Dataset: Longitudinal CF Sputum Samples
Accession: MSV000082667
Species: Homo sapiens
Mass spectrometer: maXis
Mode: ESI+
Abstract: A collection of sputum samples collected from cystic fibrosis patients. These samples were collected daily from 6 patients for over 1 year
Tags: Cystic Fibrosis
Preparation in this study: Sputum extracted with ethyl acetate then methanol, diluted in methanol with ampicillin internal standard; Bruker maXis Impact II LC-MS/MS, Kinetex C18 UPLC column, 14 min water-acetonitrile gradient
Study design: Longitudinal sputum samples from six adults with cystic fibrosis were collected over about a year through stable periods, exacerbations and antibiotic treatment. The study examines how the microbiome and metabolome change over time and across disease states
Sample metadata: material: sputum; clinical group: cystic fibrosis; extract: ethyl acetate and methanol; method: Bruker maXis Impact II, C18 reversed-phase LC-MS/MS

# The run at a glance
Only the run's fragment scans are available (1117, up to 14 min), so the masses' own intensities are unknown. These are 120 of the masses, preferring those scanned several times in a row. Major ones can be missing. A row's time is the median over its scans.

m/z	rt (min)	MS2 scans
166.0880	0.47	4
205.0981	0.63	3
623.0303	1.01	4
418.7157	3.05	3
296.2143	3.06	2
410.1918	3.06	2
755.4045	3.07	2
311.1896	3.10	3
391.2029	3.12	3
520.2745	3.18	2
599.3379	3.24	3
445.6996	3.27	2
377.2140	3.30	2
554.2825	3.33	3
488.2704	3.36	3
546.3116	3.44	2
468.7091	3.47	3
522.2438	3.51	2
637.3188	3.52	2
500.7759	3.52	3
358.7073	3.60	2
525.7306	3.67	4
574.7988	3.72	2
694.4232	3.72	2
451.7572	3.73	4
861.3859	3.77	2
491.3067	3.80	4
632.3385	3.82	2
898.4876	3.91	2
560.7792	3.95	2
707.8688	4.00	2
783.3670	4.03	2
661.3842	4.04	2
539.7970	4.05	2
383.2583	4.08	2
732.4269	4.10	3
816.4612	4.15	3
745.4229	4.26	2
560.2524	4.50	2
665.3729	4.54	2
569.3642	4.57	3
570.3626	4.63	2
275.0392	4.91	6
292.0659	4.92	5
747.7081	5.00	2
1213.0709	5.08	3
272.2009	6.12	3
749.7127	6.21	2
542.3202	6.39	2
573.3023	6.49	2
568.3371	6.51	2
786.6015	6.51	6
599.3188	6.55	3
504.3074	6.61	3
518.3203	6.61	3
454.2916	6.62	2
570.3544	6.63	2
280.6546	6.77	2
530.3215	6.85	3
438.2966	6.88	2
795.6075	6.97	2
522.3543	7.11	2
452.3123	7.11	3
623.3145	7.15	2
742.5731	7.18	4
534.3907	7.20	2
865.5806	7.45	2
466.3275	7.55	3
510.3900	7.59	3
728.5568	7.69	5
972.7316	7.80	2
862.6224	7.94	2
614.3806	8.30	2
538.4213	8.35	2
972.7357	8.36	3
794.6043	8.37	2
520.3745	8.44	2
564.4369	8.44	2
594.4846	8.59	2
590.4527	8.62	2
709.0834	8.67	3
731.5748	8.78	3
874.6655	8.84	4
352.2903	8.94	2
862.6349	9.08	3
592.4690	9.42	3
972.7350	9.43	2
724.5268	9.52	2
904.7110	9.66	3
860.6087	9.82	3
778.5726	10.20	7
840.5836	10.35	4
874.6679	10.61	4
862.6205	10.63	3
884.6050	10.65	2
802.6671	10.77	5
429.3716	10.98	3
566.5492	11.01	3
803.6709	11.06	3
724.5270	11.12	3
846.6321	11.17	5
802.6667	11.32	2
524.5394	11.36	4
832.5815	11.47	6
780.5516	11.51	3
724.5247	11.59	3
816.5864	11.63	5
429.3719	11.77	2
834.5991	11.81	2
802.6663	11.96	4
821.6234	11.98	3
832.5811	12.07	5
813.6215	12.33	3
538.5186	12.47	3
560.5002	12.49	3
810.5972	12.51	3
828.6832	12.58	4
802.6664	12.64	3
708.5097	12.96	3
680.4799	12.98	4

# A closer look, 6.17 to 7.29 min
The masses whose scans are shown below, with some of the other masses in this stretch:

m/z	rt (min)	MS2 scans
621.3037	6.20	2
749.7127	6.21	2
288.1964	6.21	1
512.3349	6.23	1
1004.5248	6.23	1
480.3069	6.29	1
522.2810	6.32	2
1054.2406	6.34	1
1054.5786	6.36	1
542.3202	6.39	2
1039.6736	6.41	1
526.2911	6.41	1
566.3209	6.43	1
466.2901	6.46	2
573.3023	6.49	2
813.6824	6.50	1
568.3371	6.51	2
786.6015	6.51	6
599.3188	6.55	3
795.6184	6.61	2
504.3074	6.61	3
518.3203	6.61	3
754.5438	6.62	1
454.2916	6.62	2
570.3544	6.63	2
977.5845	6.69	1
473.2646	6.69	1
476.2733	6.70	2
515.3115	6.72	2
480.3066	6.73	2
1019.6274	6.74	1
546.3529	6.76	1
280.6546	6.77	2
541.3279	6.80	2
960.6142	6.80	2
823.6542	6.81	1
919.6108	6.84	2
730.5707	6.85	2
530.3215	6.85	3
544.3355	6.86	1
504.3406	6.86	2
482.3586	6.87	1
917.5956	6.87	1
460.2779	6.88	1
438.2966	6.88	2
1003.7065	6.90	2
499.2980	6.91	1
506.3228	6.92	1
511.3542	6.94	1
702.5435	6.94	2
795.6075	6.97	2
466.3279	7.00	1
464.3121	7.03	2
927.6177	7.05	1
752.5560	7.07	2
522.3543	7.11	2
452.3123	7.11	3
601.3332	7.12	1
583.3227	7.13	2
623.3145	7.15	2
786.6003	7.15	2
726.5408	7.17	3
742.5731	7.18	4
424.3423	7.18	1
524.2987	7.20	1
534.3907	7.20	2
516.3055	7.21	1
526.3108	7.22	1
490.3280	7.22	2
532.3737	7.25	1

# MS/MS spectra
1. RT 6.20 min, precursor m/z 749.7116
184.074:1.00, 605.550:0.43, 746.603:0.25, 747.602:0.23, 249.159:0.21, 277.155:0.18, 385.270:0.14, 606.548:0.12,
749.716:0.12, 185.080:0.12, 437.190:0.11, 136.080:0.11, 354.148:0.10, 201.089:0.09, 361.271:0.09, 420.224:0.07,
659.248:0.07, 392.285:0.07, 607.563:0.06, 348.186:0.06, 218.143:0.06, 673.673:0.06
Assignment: Tentative formulas, best first: C47H93N2O4+ 0.49. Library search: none.

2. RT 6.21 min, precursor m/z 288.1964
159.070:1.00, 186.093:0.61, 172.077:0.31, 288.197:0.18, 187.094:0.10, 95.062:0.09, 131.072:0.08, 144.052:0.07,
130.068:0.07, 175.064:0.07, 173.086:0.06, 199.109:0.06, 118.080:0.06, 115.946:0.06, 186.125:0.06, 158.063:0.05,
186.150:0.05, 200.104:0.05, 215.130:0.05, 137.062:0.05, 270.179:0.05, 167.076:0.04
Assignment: Ion formula probably C18H26NO2+. Another ion of the same compound would help confirm this. Much of the strong signal is not assigned to this ion.

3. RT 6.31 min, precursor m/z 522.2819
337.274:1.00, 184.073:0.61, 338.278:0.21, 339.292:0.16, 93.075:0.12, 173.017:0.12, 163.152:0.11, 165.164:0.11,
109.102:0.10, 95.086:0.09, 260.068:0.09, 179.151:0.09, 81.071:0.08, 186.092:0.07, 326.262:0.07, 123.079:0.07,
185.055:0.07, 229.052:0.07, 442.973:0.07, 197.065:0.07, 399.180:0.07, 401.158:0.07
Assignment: Likely the lipid LPS 18:2 (C24H44NO9P, [M+H]+).
Peak formulas, by exact mass:
- 337.274 C21H37O3+ (loss of C3H8NO6P)
- 260.068 C10H15NO5P+
- 184.073 C5H15NO4P+
- 165.164 C12H21+

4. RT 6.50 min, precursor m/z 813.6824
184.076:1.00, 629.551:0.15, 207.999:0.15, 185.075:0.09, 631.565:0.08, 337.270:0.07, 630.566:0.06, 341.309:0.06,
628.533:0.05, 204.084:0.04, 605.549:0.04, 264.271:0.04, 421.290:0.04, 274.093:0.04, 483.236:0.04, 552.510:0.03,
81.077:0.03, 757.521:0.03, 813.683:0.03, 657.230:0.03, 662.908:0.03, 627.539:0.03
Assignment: Likely the lipid SM 42:2;O2 (C47H93N2O6P, [M+H]+).
Peak formulas, by exact mass:
- 813.683 C47H94N2O6P+ (precursor)
- 184.076 C12H10NO+

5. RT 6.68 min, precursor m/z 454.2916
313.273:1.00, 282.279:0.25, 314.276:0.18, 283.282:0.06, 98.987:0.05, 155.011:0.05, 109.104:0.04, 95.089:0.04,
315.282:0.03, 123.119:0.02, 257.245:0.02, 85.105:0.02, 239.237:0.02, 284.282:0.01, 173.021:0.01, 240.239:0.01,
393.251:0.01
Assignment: Lipid: LPE 16:0 (C21H44NO7P, [M+H]+).
Peak formulas, by exact mass:
- 313.273 C19H37O3+ (loss of C2H8NO4P)
- 282.279 C18H36NO+ (loss of C3H9O6P)

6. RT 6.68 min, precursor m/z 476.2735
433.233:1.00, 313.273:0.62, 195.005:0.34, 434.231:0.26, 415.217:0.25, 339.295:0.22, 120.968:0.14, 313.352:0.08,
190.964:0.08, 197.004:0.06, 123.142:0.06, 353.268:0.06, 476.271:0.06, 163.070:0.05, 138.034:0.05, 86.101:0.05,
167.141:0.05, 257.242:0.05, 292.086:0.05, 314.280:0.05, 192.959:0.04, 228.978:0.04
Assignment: Comes out with scan 5, and together they fit one molecule, C21H44NO7P, as [M+H]+ there and [M+Na]+ here. A weak lead: LPE 16:0, C21H44NO7P, [M+Na]+.
Peak formulas, by exact mass:
- 476.271 C21H44NNaO7P+ (precursor)
- 433.233 C19H39NaO7P+ (loss of C2H5N)
- 313.273 C19H37O3+ (loss of C2H7NNaO4P)
- 120.968 C2H2O4P+

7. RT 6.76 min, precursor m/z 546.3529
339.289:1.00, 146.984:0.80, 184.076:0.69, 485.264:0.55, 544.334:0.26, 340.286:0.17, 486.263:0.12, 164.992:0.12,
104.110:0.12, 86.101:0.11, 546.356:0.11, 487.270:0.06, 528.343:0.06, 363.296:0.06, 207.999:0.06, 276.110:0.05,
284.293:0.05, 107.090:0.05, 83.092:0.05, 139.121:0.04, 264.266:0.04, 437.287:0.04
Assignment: C28H53NO7P+; most likely C28H52NO7P as [M+H]+. No structure assigned. Class: Glycerophospholipids.
Peak formulas, by exact mass:
- 546.356 C28H53NO7P+ (precursor)
- 528.343 C28H51NO6P+ (loss of H2O)
- 339.289 C21H39O3+
- 284.293 C18H38NO+
- 207.999 C5H7NO6P+
- 184.076 C12H10NO+
- 146.984 C4H4O4P+

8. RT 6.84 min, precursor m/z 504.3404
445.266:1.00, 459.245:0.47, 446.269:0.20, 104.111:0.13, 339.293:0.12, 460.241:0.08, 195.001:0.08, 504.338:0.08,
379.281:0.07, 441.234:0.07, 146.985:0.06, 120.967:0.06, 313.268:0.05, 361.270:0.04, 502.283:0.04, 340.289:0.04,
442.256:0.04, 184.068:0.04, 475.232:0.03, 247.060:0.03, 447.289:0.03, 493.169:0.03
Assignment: A weak lead: LPC O-16:0, C24H52NO6P, [M+Na]+. This scan alone may not settle the call.
Peak formulas, by exact mass:
- 504.338 C24H52NNaO6P+ (precursor)
- 445.266 C21H43NaO6P+ (loss of C3H9N)
- 146.985 C4H4O4P+

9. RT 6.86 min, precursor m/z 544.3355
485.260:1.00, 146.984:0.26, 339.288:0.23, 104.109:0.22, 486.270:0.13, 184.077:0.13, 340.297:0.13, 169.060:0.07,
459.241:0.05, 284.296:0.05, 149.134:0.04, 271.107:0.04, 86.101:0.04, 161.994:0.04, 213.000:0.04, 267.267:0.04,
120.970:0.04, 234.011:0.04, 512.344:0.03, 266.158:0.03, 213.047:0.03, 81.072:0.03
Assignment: C26H52NNaO7P+; most likely C26H52NO7P as [M+Na]+. No structure assigned. Class: Glycerophospholipids.
Peak formulas, by exact mass:
- 485.260 C23H43NaO7P+ (loss of C3H9N)
- 267.267 C18H35O+
- 161.994 C4H5NO4P+
- 146.984 C4H4O4P+

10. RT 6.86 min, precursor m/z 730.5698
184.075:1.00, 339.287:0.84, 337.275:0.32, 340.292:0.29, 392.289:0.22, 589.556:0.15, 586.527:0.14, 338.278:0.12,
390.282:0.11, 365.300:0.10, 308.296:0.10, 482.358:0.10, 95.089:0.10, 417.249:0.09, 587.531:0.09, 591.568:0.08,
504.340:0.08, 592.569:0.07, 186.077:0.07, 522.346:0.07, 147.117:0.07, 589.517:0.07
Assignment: Ion formula probably C41H81NO7P+. Class: Glycerophospholipids.
Peak formulas, by exact mass:
- 591.568 C39H75O3+ (loss of C2H6NO4P)
- 589.556 C39H73O3+ (loss of C2H8NO4P)
- 589.517 C38H69O4+
- 482.358 C24H53NO6P+
- 392.289 C24H40O4+•
- 339.287 C21H39O3+
- 184.075 C12H10NO+

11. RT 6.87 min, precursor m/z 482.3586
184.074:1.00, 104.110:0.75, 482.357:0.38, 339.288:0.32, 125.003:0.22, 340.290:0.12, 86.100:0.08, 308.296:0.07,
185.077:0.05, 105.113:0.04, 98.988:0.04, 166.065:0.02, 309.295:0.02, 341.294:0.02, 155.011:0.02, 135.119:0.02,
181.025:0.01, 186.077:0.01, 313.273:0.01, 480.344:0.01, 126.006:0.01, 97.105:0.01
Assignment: Elutes with scan 8, and together they fit one molecule, C24H52NO6P, as [M+Na]+ there and [M+H]+ here. That would make the ion C24H53NO6P+.

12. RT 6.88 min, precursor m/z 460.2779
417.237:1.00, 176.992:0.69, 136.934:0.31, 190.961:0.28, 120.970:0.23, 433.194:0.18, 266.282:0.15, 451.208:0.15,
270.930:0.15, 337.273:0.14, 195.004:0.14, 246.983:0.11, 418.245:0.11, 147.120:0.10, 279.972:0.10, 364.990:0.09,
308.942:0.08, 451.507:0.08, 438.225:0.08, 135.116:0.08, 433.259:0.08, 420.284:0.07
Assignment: A weak lead: LPE O-16:1, C21H44NO6P, [M+Na]+.
Peak formulas, by exact mass:
- 417.237 C19H39NaO6P+ (loss of C2H5N)
- 266.282 C18H36N+ (loss of C3H8NaO6P)
- 176.992 C3H7NaO5P+
- 135.116 C10H15+

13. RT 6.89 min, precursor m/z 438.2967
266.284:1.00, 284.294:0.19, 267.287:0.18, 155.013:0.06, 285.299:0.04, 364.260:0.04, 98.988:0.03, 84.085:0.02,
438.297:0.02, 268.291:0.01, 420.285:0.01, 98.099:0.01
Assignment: Appears at about the same time as scan 12, and the two masses fit one molecule, C21H44NO6P, as [M+Na]+ there and [M+H]+ here. C21H44NO6P, seen as [M+H]+: LPE O-16:1. The chain is known only by its carbons and double bonds. (ether lysophosphatidylethanolamine).
Peak formulas, by exact mass:
- 438.297 C21H45NO6P+ (precursor)
- 420.285 C21H43NO5P+ (loss of H2O)
- 364.260 C18H39NO4P+ (loss of C3H6O2)
- 284.294 C18H38NO+ (loss of C3H7O5P)
- 266.284 C18H36N+ (loss of C3H9O6P)

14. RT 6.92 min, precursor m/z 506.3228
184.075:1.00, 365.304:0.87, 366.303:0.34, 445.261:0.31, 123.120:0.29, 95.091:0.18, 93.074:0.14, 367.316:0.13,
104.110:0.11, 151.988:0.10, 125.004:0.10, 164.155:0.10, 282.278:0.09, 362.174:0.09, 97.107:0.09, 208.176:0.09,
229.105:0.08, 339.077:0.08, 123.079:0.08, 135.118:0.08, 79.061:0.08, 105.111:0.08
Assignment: Ion formula probably C25H49NO7P+. Class: Glycerophospholipids.
Peak formulas, by exact mass:
- 365.304 C23H41O3+ (loss of C2H8NO4P)
- 282.278 C18H36NO+
- 184.075 C12H10NO+
- 123.079 C8H11O+

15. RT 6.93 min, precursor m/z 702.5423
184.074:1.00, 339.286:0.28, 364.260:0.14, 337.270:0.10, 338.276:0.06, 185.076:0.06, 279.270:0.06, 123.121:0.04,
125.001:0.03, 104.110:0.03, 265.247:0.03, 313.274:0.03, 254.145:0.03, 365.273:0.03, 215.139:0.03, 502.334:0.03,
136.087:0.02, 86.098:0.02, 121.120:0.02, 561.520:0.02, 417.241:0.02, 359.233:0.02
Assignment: The ion is C39H77NO7P+. This scan alone may not settle the call.

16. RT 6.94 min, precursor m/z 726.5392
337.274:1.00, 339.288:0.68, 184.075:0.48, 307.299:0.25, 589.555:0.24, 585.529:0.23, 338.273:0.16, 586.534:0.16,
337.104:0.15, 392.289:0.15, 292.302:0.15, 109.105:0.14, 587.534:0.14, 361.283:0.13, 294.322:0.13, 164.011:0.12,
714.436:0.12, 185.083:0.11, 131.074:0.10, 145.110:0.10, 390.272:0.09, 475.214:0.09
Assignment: C41H77NO7P+; most likely C41H76NO7P as [M+H]+. No structure assigned. Class: Glycerophospholipids.
Peak formulas, by exact mass:
- 589.555 C39H73O3+ (loss of C2H4NO4P)
- 339.288 C21H39O3+
- 337.274 C21H37O3+
- 307.299 C21H39O+
- 185.083 C12H11NO+•
- 184.075 C12H10NO+

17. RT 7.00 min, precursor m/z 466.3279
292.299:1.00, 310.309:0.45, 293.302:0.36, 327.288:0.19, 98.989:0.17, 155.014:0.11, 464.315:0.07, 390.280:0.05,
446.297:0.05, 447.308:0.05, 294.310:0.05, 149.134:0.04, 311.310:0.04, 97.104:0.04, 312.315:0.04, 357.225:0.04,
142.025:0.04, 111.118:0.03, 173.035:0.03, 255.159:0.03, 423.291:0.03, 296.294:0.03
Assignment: Ion formula probably C23H49NO6P+. This scan alone may not settle the call.
Peak formulas, by exact mass:
- 327.288 C20H39O3+ (loss of C3H10NO3P)
- 310.309 C20H40NO+ (loss of C3H9O5P)
- 292.299 C20H38N+

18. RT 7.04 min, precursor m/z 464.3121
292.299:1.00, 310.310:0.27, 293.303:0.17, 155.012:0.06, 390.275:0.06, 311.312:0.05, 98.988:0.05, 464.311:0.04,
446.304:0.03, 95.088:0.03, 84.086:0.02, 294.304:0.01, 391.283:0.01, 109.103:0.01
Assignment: [M+H]+ of LPE O-18:2, C23H46NO6P; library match, given at the level the spectrum supports. The chain is known only by its carbons and double bonds. Compound class: ether lysophosphatidylethanolamine.
Peak formulas, by exact mass:
- 464.311 C23H47NO6P+ (precursor)
- 390.275 C20H41NO4P+ (loss of C3H6O2)
- 310.310 C20H40NO+ (loss of C3H7O5P)
- 292.299 C20H38N+ (loss of C3H9O6P)

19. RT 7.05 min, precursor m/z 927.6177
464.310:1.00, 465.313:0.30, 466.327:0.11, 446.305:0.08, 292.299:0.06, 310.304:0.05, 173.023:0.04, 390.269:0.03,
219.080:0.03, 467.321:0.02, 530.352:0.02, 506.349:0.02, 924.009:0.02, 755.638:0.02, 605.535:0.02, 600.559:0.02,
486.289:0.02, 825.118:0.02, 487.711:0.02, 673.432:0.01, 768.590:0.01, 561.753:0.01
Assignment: Appears at about the same time as scan 18, and the two masses fit one molecule, C23H46NO6P, as [M+H]+ there and [2M+H]+ here. The ion is then C46H93N2O12P2+.
Peak formulas, by exact mass:
- 466.327 C23H49NO6P+
- 464.310 C23H47NO6P+
- 446.305 C30H40NO2+
- 292.299 C20H38N+

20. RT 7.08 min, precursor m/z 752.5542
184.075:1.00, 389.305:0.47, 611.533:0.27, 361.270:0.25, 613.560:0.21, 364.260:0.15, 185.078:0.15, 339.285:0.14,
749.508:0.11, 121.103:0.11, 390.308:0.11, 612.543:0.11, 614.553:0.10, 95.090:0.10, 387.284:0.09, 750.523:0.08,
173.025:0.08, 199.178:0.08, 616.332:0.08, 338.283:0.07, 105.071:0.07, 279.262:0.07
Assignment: Ion formula probably C43H79NO7P+.
Peak formulas, by exact mass:
- 612.543 C37H75NO3P+ (loss of C6H4O4)
- 389.305 C25H41O3+
- 364.260 C18H39NO4P+
- 338.283 C24H36N+
- 184.075 C12H10NO+

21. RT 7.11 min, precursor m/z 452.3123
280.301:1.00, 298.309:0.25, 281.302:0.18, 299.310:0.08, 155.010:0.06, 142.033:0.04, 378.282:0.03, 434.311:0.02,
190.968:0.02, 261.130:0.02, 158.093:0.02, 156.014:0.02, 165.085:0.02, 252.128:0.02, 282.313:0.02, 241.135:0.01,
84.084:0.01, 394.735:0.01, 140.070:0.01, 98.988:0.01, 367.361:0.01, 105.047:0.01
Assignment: Ion formula probably C22H47NO6P+. This scan alone may not settle the call.

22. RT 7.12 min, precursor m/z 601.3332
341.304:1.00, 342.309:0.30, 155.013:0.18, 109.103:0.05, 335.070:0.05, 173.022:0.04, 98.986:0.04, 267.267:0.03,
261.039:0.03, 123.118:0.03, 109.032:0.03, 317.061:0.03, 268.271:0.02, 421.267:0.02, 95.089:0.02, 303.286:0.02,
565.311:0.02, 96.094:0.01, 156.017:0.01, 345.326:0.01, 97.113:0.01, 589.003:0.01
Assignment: A weak lead: LPI 18:0, C27H53O12P, [M+H]+.
Peak formulas, by exact mass:
- 341.304 C21H41O3+

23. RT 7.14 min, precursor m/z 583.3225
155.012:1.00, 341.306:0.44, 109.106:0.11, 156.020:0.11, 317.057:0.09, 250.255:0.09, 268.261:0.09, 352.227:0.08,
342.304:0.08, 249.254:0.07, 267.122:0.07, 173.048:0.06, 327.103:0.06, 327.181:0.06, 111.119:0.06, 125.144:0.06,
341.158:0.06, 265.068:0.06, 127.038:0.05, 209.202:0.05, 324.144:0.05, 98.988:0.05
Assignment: Appears at about the same time as scan 22, and together they fit one molecule, C27H53O12P, as [M+H]+ there and [M+H-H2O]+ here. Without that clue: Ion formula probably C32H48NaO8+. This scan alone may not settle the call.
Peak formulas, by exact mass:
- 341.158 C17H25O7+
- 327.103 C13H20NaO8+
- 267.122 C14H19O5+
- 265.068 C11H14NaO6+
- 127.038 C6H7O3+

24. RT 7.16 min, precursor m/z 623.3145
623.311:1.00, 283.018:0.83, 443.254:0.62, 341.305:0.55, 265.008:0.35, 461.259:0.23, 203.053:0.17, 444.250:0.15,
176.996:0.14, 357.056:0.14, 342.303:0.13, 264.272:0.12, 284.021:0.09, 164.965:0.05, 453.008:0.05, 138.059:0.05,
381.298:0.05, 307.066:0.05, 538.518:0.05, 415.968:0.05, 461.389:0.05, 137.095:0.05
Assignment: Appears at about the same time as scan 22, and together they fit one molecule, C27H53O12P, as [M+H]+ there and [M+Na]+ here. Going by this scan only: No formula scored well. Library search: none. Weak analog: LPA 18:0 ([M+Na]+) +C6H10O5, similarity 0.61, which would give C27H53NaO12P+.

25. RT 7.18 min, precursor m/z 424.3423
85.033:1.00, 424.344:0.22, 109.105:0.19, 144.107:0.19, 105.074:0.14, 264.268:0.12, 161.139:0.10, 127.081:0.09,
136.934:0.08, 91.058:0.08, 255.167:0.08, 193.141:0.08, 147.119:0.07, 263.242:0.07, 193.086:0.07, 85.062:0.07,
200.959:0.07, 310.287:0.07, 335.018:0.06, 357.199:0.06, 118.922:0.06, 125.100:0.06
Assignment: Ion formula probably C25H46NO4+. Much of the strong signal is not assigned to this ion.

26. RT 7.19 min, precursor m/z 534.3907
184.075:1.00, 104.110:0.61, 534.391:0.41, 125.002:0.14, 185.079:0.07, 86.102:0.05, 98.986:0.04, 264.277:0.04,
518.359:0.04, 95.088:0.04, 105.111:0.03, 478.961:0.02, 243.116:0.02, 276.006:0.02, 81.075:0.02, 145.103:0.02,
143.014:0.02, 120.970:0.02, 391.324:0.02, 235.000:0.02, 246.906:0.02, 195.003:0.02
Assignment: C28H57NO6P+; most likely C28H56NO6P as [M+H]+. No structure assigned. This scan alone may not settle the call.
Peak formulas, by exact mass:
- 534.391 C28H57NO6P+ (precursor)
- 184.075 C12H10NO+

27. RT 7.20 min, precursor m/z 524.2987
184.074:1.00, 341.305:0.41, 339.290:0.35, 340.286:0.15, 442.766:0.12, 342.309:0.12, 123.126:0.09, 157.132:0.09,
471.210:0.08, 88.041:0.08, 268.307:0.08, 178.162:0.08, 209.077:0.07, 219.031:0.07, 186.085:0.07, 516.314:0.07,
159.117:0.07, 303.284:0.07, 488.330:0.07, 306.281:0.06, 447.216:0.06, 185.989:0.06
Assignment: A weak lead: LPS 18:1, C24H46NO9P, [M+H]+. This scan alone may not settle the call.
Peak formulas, by exact mass:
- 341.305 C21H41O3+ (loss of C3H6NO6P)
- 339.290 C21H39O3+ (loss of C3H8NO6P)
- 184.074 C5H15NO4P+
- 159.117 C12H15+

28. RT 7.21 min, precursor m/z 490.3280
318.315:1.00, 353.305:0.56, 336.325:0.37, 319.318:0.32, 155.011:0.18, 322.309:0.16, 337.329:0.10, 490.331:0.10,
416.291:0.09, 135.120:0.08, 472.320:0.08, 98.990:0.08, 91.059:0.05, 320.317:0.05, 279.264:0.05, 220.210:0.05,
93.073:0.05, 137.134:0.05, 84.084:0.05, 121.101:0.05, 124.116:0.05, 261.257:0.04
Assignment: A weak lead: LPE O-20:3, C25H48NO6P, [M+H]+. This scan alone may not settle the call.
Peak formulas, by exact mass:
- 490.331 C25H49NO6P+ (precursor)
- 416.291 C22H43NO4P+ (loss of C3H6O2)
- 353.305 C22H41O3+ (loss of C3H8NO3P)
- 336.325 C22H42NO+ (loss of C3H7O5P)
- 322.309 C21H40NO+ (loss of C4H9O5P)
- 318.315 C22H40N+ (loss of C3H9O6P)
- 121.101 C9H13+

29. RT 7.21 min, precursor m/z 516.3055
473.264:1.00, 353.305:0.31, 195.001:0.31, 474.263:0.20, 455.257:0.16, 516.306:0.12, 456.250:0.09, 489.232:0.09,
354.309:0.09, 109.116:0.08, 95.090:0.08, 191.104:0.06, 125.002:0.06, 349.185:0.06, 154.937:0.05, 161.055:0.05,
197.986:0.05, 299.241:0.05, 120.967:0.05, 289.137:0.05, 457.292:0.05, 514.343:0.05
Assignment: A weak lead: LPE 19:1, C24H48NO7P, [M+Na]+.
Peak formulas, by exact mass:
- 516.306 C24H48NNaO7P+ (precursor)
- 473.264 C22H43NaO7P+ (loss of C2H5N)
- 353.305 C22H41O3+ (loss of C2H7NNaO4P)
- 191.104 C10H16NaO2+
- 154.937 CO7P+

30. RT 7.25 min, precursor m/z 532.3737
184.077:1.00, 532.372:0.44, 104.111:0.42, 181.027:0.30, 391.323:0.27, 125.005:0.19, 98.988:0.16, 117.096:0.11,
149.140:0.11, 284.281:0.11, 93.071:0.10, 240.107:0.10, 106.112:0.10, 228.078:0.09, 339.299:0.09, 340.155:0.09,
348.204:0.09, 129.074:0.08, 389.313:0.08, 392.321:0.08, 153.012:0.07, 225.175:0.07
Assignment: The ion is C28H55NO6P+. This scan alone may not settle the call.

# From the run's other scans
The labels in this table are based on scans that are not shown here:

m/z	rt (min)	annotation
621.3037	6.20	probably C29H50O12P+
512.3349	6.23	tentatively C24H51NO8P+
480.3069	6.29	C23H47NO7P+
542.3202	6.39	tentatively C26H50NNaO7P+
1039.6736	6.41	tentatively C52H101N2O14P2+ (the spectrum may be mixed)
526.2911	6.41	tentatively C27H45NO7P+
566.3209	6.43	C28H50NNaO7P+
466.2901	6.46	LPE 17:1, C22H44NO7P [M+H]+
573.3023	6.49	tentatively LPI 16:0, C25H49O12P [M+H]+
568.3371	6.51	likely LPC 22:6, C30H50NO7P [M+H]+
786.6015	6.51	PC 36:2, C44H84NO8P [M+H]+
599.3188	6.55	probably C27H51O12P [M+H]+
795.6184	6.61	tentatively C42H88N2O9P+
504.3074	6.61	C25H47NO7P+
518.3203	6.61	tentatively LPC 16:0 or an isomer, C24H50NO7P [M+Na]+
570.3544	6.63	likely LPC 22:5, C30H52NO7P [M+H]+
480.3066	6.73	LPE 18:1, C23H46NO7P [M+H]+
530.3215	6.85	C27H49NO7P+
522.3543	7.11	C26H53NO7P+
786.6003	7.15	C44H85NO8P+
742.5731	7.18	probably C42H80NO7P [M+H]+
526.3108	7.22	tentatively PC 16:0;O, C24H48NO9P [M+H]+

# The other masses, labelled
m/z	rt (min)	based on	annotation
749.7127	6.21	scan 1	no label
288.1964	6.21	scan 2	tentatively C18H26NO2+ (the spectrum may be mixed)
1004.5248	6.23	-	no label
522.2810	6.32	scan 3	likely LPS 18:2, C24H44NO9P [M+H]+
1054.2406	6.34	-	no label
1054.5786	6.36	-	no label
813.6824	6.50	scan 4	likely SM 42:2;O2, C47H93N2O6P [M+H]+
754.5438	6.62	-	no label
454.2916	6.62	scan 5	LPE 16:0, C21H44NO7P [M+H]+
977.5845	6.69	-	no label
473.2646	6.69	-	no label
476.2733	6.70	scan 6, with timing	probably [M+Na]+ of the molecule that gives 454.2916 (LPE 16:0)
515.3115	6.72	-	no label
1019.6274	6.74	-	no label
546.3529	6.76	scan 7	probably C28H52NO7P [M+H]+
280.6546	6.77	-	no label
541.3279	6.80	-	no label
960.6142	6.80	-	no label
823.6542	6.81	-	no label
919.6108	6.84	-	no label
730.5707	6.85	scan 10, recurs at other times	tentatively C41H81NO7P+ (perhaps background, or a peak's tail)
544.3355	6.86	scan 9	probably C26H52NO7P [M+Na]+
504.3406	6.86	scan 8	tentatively LPC O-16:0, C24H52NO6P [M+Na]+
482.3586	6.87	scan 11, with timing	probably [M+H]+ of the molecule that gives 504.3406 (tentatively LPC O-16:0)
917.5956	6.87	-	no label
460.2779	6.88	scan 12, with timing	probably [M+Na]+ of the molecule that gives 438.2966 (putatively LPE O-16:1)
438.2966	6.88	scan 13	putatively LPE O-16:1, C21H44NO6P [M+H]+
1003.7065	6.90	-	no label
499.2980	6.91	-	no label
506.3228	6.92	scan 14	tentatively C25H49NO7P+
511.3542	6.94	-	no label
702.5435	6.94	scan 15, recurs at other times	probably C39H77NO7P+ (perhaps background, or a peak's tail)
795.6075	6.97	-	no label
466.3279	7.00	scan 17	tentatively C23H49NO6P+
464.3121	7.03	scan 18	putatively LPE O-18:2, C23H46NO6P [M+H]+
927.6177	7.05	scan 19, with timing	probably [2M+H]+ of the molecule that gives 464.3121 (putatively LPE O-18:2)
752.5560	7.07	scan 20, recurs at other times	tentatively C43H79NO7P+ (perhaps background, or a peak's tail)
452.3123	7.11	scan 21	tentatively C22H47NO6P+
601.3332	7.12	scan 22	tentatively LPI 18:0, C27H53O12P [M+H]+
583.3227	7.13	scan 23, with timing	tentatively C32H48NaO8+, though it may just be [M+H-H2O]+ of the molecule that gives 601.3332 (tentatively LPI 18:0)
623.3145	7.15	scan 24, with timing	probably [M+Na]+ of the molecule that gives 601.3332 (tentatively LPI 18:0)
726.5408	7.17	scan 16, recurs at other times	probably C41H76NO7P [M+H]+ (perhaps background, or a peak's tail)
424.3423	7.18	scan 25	tentatively C25H46NO4+ (the spectrum may be mixed)
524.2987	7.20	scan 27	tentatively LPS 18:1, C24H46NO9P [M+H]+
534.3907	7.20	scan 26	probably C28H56NO6P [M+H]+
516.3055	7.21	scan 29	tentatively LPE 19:1, C24H48NO7P [M+Na]+
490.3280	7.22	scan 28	tentatively LPE O-20:3, C25H48NO6P [M+H]+
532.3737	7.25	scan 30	probably C28H55NO6P+

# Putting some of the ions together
- At 6.62 min, 2 masses probably come from one molecule, LPE 16:0 (C21H44NO7P): 454.2916 [M+H]+ and 476.2733 [M+Na]+.
- At 6.86 min, 2 masses probably come from one molecule, tentatively LPC O-16:0 (C24H52NO6P): 504.3406 [M+Na]+ and 482.3586 [M+H]+.
- At 6.88 min, 2 masses probably come from one molecule, putatively LPE O-16:1 (C21H44NO6P): 438.2966 [M+H]+ and 460.2779 [M+Na]+.
- At 7.03 min, 2 masses probably come from one molecule, putatively LPE O-18:2 (C23H46NO6P): 464.3121 [M+H]+ and 927.6177 [2M+H]+.
- At 7.12 min, 2 masses probably come from one molecule, tentatively LPI 18:0 (C27H53O12P): 601.3332 [M+H]+ and 623.3145 [M+Na]+.